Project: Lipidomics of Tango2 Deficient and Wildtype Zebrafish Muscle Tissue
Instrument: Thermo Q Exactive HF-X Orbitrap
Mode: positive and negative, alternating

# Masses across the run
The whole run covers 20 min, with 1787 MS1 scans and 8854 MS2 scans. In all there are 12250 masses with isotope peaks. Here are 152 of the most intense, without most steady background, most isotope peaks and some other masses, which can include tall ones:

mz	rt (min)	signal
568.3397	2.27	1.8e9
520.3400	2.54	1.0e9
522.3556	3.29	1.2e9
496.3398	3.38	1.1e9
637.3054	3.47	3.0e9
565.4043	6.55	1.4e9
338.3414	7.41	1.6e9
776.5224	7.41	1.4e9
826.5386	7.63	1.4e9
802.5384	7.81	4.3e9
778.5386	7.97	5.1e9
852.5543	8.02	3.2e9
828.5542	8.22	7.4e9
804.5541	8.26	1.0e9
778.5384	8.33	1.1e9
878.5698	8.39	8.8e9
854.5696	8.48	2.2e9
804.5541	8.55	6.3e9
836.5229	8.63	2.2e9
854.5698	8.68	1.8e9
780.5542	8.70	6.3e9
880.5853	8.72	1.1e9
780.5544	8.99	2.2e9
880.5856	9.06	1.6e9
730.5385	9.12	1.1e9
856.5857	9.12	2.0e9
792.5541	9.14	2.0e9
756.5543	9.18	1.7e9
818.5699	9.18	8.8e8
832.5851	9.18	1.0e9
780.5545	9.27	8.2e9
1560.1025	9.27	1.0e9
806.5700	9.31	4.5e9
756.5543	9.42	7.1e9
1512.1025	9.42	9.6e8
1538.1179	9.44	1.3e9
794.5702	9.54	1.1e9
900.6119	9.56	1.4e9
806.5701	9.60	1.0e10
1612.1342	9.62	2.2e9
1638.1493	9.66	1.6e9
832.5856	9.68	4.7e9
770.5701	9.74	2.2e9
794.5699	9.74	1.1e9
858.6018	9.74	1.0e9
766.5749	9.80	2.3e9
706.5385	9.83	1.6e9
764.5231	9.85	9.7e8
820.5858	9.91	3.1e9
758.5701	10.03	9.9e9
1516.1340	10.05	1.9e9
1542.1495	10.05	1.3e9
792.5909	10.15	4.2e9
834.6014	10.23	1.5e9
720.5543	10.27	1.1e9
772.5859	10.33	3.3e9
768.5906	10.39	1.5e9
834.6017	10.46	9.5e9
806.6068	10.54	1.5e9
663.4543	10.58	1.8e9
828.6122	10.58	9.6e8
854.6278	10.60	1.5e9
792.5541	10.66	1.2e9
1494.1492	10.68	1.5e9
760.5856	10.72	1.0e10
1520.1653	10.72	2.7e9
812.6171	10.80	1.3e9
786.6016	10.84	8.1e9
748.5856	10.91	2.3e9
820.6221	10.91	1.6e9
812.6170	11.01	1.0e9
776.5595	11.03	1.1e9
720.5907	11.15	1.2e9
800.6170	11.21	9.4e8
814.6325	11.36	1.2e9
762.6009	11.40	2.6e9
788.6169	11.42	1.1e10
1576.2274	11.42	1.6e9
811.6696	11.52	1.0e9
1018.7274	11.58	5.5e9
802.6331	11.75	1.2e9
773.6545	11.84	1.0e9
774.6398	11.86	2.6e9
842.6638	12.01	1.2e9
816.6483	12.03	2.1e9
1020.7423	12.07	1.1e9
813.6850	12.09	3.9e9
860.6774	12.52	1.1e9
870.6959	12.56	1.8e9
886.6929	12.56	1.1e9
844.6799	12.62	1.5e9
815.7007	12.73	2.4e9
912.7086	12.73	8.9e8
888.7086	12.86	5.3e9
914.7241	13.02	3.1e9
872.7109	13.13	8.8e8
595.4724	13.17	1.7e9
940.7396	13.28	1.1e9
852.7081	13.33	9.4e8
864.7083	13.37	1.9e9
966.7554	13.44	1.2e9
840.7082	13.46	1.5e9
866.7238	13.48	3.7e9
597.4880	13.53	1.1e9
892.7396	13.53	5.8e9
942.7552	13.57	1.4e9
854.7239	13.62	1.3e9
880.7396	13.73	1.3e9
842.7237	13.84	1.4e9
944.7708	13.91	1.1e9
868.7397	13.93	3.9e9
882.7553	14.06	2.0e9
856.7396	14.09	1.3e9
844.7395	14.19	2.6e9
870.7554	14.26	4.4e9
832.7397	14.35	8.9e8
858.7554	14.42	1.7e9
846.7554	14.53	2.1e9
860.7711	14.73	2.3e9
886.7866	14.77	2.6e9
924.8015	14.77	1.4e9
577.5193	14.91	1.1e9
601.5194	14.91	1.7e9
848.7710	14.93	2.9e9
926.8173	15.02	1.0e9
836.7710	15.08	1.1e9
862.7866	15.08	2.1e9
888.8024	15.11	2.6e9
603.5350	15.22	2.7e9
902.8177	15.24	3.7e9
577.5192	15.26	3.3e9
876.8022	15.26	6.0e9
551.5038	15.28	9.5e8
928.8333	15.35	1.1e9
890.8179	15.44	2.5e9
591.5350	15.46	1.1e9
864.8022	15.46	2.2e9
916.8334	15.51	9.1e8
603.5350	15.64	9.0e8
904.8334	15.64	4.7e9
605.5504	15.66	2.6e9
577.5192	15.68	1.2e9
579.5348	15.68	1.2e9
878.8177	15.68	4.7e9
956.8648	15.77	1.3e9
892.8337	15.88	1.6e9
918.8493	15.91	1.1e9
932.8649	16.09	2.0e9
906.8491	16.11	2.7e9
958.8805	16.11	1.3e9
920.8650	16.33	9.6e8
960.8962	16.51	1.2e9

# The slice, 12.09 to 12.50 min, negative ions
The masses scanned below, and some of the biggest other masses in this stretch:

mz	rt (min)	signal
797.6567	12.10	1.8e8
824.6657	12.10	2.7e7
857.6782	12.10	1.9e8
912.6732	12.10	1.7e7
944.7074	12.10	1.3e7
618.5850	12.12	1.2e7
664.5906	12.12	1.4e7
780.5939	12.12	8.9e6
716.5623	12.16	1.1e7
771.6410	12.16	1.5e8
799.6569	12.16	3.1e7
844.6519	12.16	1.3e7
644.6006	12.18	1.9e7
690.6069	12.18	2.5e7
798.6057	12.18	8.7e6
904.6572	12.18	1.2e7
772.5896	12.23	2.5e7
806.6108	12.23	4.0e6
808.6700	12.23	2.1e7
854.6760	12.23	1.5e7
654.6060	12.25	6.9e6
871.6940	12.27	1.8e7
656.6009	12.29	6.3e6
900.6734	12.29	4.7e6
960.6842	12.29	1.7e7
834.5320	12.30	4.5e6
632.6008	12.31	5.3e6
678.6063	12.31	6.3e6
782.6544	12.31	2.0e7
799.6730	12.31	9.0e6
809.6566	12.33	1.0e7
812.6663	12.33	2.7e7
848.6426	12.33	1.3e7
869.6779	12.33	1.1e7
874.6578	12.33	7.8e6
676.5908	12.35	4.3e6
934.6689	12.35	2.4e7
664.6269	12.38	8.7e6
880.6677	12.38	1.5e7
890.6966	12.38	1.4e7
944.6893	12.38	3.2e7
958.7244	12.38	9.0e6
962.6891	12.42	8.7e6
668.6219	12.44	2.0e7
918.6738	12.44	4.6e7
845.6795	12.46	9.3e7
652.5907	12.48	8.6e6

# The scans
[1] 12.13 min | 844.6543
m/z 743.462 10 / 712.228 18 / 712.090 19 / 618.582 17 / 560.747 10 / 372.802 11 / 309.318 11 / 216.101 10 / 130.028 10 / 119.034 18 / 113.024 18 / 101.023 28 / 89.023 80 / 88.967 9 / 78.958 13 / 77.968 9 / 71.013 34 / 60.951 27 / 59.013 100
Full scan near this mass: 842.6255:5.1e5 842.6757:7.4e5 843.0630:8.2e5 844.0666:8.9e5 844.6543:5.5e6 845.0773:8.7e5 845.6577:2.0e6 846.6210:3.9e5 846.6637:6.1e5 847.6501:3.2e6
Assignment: Best ion formula, uncertain: C47H90NO11-. A better scan would help confirm this.

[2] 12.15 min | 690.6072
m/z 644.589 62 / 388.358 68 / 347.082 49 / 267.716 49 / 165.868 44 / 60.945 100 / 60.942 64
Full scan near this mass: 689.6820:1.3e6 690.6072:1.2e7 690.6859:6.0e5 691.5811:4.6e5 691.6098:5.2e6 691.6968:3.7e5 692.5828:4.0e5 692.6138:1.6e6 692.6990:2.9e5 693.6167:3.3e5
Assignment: Likely inorganic or metal-containing ion. Confidence 0.65.

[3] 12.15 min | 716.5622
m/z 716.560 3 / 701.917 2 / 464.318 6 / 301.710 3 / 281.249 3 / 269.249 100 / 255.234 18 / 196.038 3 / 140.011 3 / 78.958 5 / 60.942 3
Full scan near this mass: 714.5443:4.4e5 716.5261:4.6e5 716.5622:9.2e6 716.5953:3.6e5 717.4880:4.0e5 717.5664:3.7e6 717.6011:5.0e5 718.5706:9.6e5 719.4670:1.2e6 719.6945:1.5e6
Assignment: Ion C40H79NO7P-, likely [M-H]- of C40H80NO7P; structure open. Confidence 0.97.
Peak assignments: 255.234 C16H31O2- | 269.249 C17H33O2- | 464.318 C23H47NO6P- | 716.560 C40H79NO7P- precursor

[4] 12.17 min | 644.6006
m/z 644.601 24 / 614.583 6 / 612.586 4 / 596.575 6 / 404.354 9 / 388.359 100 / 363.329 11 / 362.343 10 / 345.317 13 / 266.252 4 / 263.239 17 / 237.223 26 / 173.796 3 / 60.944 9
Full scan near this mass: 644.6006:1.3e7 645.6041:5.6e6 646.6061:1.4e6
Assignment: A weak lead: Cer 42:3;O2, C42H79NO3, [M-H]-. Confidence 0.52.
Peak assignments: 237.223 C16H29O- | 263.239 C18H31O- | 345.317 C24H41O- | 363.329 C24H43O2- | 388.359 C26H46NO- | 404.354 C26H46NO2- | 644.601 C42H78NO3- precursor

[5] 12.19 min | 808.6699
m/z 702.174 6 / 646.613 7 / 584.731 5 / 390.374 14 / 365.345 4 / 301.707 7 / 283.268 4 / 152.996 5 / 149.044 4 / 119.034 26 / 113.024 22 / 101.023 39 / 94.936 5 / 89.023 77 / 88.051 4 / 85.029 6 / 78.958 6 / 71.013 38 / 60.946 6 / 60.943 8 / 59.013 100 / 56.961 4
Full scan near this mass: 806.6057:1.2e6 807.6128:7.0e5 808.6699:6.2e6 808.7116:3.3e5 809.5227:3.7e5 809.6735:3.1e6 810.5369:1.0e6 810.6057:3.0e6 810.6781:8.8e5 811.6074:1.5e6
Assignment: Best ion formula, uncertain: C48H90NO8-. Another ion of the same compound would help confirm this.

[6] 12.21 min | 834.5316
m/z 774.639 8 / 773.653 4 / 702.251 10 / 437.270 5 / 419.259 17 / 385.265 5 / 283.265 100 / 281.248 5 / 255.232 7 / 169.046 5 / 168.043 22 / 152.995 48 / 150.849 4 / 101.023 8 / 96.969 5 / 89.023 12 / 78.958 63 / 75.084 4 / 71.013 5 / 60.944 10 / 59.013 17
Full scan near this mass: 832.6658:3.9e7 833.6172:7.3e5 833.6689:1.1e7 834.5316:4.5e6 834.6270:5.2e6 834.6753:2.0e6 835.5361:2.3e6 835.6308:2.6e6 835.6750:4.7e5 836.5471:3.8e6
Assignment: Ion C46H77NO10P-, likely [M-H]- of C46H78NO10P; structure open. The spectrum may be mixed.

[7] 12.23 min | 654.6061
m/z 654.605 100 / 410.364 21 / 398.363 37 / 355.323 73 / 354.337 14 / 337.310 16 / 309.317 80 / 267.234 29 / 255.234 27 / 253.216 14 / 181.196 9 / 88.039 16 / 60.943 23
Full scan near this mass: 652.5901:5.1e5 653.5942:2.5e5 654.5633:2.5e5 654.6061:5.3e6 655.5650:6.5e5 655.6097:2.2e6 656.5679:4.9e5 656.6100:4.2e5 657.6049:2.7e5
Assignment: Ion C40H80NO5-, likely [M-H]- of C40H81NO5; structure open. Confidence 0.97. Likely class: Sphingolipids.
Peak assignments: 255.234 C16H31O2- | 267.234 C17H31O2- | 309.317 C21H41O- | 355.323 C22H43O3- | 410.364 C25H48NO3- | 654.605 C40H80NO5- precursor

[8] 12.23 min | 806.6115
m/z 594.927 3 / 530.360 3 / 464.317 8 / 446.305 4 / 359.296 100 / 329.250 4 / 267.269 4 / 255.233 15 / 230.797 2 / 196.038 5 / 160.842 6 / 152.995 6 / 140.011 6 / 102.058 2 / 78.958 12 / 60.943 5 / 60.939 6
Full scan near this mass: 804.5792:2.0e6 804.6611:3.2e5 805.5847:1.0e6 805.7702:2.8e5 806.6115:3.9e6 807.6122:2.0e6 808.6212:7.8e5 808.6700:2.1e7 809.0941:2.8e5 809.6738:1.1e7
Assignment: Ion C47H85NO7P-, likely [M-H]- of C47H86NO7P; structure open. Confidence 0.93. Likely class: Glycerophospholipids.
Peak assignments: 196.038 C5H11NO5P- | 255.233 C16H31O2- | 329.250 C22H33O2- | 359.296 C24H39O2- | 446.305 C23H45NO5P- | 464.317 C23H47NO6P-

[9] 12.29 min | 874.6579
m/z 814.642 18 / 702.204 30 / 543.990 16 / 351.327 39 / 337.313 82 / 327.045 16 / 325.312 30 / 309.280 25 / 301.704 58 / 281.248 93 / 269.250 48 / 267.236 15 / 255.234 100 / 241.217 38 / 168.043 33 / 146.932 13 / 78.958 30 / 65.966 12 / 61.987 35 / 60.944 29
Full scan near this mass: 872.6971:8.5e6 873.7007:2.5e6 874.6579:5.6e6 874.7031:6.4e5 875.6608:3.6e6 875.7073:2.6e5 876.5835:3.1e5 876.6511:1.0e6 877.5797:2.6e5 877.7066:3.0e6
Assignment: [M+HCOO]- of PC 39:1, C47H92NO8P (rule-based lipid annotation).
Peak assignments: 168.043 C8H8O4-• | 255.234 C16H31O2- | 269.250 C17H33O2- | 309.280 C20H37O2- | 325.312 C21H41O2- | 337.313 C22H41O2- | 351.327 C23H43O2-

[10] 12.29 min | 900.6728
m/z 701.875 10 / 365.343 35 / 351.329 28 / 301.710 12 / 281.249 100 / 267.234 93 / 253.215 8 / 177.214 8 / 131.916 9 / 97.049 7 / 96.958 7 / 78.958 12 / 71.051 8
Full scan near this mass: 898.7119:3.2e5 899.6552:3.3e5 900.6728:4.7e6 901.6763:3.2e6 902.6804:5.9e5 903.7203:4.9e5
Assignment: Best ion formula, uncertain: C50H95NO10P-. A better scan would help confirm this. Confidence 0.69.
Peak assignments: 71.051 C4H7O- | 267.234 C17H31O2- | 281.249 C18H33O2- | 351.329 C23H43O2- | 365.343 C24H45O2-

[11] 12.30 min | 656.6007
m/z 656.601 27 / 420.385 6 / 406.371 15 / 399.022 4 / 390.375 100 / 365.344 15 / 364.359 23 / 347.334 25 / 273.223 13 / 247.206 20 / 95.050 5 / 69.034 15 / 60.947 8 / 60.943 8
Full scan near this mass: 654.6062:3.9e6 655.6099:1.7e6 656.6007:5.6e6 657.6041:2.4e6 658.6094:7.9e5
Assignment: Ranked ion formulas (unconfirmed): C43H78NO3-, score 0.65. If right, neutral C43H79NO3, [M-H]-. If C43H78NO3-: assigned product ions: 406.371 C26H48NO2-, 390.375 C26H48NO-, 365.344 C24H45O2-, 364.359 C24H46NO-, 347.334 C24H43O-, 273.223 C19H29O-. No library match.

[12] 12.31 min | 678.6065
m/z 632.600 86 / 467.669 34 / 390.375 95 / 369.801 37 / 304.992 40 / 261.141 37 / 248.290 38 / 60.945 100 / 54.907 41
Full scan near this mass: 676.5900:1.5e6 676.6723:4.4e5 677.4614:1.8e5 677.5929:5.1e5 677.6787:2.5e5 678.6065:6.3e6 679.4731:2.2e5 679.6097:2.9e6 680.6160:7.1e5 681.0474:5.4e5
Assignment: Best ion formula, uncertain: C42H80NO5-. Much of the strong signal is not assigned to this ion.

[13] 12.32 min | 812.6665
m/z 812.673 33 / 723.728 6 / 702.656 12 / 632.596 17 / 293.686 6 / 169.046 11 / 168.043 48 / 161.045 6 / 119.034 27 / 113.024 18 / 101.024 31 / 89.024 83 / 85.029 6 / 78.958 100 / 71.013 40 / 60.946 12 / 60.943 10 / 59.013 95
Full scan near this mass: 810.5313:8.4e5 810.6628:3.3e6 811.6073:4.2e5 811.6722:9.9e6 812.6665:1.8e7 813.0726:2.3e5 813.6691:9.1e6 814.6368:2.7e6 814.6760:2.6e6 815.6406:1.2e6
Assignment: Best ion formula, uncertain: C47H90NO9-. A better scan would help confirm this.

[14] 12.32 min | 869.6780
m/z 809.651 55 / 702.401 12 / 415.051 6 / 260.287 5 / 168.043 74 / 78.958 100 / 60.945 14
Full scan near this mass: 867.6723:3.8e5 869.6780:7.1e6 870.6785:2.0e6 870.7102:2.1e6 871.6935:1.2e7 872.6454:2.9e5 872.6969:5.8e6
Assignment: Best ion formula, uncertain: C49H94N2O8P-. Another ion of the same compound would help confirm this.

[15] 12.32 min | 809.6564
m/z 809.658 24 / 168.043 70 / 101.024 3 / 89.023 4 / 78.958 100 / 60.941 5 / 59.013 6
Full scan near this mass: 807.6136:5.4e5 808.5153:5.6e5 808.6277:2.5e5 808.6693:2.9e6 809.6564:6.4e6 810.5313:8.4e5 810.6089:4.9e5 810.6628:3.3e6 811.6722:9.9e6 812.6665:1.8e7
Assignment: Best ion formula, uncertain: C47H90N2O6P-. A better scan would help confirm this.

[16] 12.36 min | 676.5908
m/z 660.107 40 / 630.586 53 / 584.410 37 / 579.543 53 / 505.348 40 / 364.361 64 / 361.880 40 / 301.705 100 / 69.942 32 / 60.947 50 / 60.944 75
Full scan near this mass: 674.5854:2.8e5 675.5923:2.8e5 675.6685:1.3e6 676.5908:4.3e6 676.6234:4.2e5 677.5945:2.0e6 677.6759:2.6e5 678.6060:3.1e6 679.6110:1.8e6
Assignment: Likely inorganic or metal-containing ion. Confidence 0.65.

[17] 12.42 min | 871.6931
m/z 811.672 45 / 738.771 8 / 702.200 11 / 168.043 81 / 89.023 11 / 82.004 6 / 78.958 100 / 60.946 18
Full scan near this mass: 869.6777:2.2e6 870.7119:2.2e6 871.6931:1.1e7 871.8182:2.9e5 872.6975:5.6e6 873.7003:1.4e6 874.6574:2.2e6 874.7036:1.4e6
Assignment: Level 3: SM 43:2;O2 | C48H95N2O6P | [M+HCOO]-. Only the total of carbons and double bonds is known.
Peak assignments: 168.043 C8H8O4-• | 811.672 C47H92N2O6P-

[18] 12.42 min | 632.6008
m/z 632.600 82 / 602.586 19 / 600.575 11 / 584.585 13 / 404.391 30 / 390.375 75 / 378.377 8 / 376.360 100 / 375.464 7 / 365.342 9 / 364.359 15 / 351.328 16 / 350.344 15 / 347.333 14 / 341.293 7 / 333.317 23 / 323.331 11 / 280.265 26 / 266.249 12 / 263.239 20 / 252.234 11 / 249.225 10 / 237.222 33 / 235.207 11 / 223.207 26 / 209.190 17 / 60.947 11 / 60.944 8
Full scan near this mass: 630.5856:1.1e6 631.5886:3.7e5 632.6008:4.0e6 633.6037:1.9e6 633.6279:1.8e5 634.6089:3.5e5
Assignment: Appears at about the same time as scan 12, which has this ion among its fragments, so it may be a piece broken off in the ion source. Without that clue: Lipid Cer 41:2;O2 (C41H79NO3, [M-H]-); chains and positions are not fixed. Confidence 0.95.
Peak assignments: 223.207 C15H27O- | 235.207 C16H27O- | 252.234 C16H30NO- | 263.239 C18H31O- | 280.265 C18H34NO- | 333.317 C23H41O- | 347.333 C24H43O- | 350.344 C23H44NO- | 351.328 C23H43O2- | 364.359 C24H46NO- | 376.360 C25H46NO- | 378.377 C25H48NO- | 390.375 C26H48NO- | 404.391 C27H50NO- | 600.575 C40H74NO2- | 632.600 C41H78NO3- precursor

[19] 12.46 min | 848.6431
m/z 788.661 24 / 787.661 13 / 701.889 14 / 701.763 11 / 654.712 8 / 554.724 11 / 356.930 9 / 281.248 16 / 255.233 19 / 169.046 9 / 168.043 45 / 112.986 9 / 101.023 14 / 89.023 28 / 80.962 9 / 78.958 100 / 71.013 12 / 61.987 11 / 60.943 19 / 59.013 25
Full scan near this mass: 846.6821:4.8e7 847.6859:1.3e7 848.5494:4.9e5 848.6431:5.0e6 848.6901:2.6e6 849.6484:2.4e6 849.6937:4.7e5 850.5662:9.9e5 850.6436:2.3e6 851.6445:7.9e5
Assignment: Best ion formula, uncertain: C47H91ClNO9-. Another ion of the same compound would help confirm this.

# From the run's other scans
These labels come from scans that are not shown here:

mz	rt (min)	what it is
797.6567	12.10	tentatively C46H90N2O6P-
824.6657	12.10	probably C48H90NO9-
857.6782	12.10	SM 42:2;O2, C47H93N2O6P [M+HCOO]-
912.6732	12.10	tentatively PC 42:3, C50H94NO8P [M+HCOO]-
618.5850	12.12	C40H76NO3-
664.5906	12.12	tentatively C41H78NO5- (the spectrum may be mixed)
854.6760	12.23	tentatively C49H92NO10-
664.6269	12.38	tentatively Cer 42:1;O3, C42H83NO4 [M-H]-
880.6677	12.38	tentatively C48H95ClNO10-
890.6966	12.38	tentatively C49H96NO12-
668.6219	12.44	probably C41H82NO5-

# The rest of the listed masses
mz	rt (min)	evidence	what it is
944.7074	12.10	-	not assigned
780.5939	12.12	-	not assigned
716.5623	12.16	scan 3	probably C40H80NO7P [M-H]-
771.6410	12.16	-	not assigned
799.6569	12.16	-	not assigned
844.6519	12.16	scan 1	tentatively C47H90NO11-
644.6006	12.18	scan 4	tentatively Cer 42:3;O2, C42H79NO3 [M-H]-
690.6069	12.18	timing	probably [M+HCOO]- of the molecule that gives 644.6006 (tentatively Cer 42:3;O2)
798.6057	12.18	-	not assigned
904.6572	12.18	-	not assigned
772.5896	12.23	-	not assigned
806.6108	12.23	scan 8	probably C47H86NO7P [M-H]-
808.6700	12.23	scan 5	tentatively C48H90NO8-
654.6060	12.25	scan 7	probably C40H81NO5 [M-H]-
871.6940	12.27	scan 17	SM 43:2;O2, C48H95N2O6P [M+HCOO]-
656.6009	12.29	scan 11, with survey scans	probably an isotope peak of 654.6060
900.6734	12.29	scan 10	tentatively C50H95NO10P-
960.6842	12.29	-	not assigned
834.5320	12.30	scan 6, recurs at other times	probably C46H78NO10P [M-H]- (the spectrum may be mixed) (perhaps background, or a peak's tail)
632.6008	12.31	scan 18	Cer 41:2;O2, C41H79NO3 [M-H]-
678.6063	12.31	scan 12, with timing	probably [M+HCOO]- of the molecule that gives 632.6008 (Cer 41:2;O2)
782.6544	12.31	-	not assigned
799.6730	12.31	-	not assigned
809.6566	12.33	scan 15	tentatively C47H90N2O6P-
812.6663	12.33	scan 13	tentatively C47H90NO9-
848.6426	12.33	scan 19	tentatively C47H91ClNO9-
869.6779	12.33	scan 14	tentatively C49H94N2O8P-
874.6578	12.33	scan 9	PC 39:1, C47H92NO8P [M+HCOO]-
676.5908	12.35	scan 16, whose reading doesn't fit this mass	not assigned
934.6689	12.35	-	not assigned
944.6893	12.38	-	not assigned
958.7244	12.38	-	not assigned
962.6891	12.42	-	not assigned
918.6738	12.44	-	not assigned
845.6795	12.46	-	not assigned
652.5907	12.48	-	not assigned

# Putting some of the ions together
- At 12.18 min, 2 masses probably come from one molecule, tentatively Cer 42:3;O2 (C42H79NO3): 644.6006 [M-H]- and 690.6069 [M+HCOO]-.
- At 12.31 min, 2 masses probably come from one molecule, Cer 41:2;O2 (C41H79NO3): 632.6008 [M-H]- and 678.6063 [M+HCOO]-.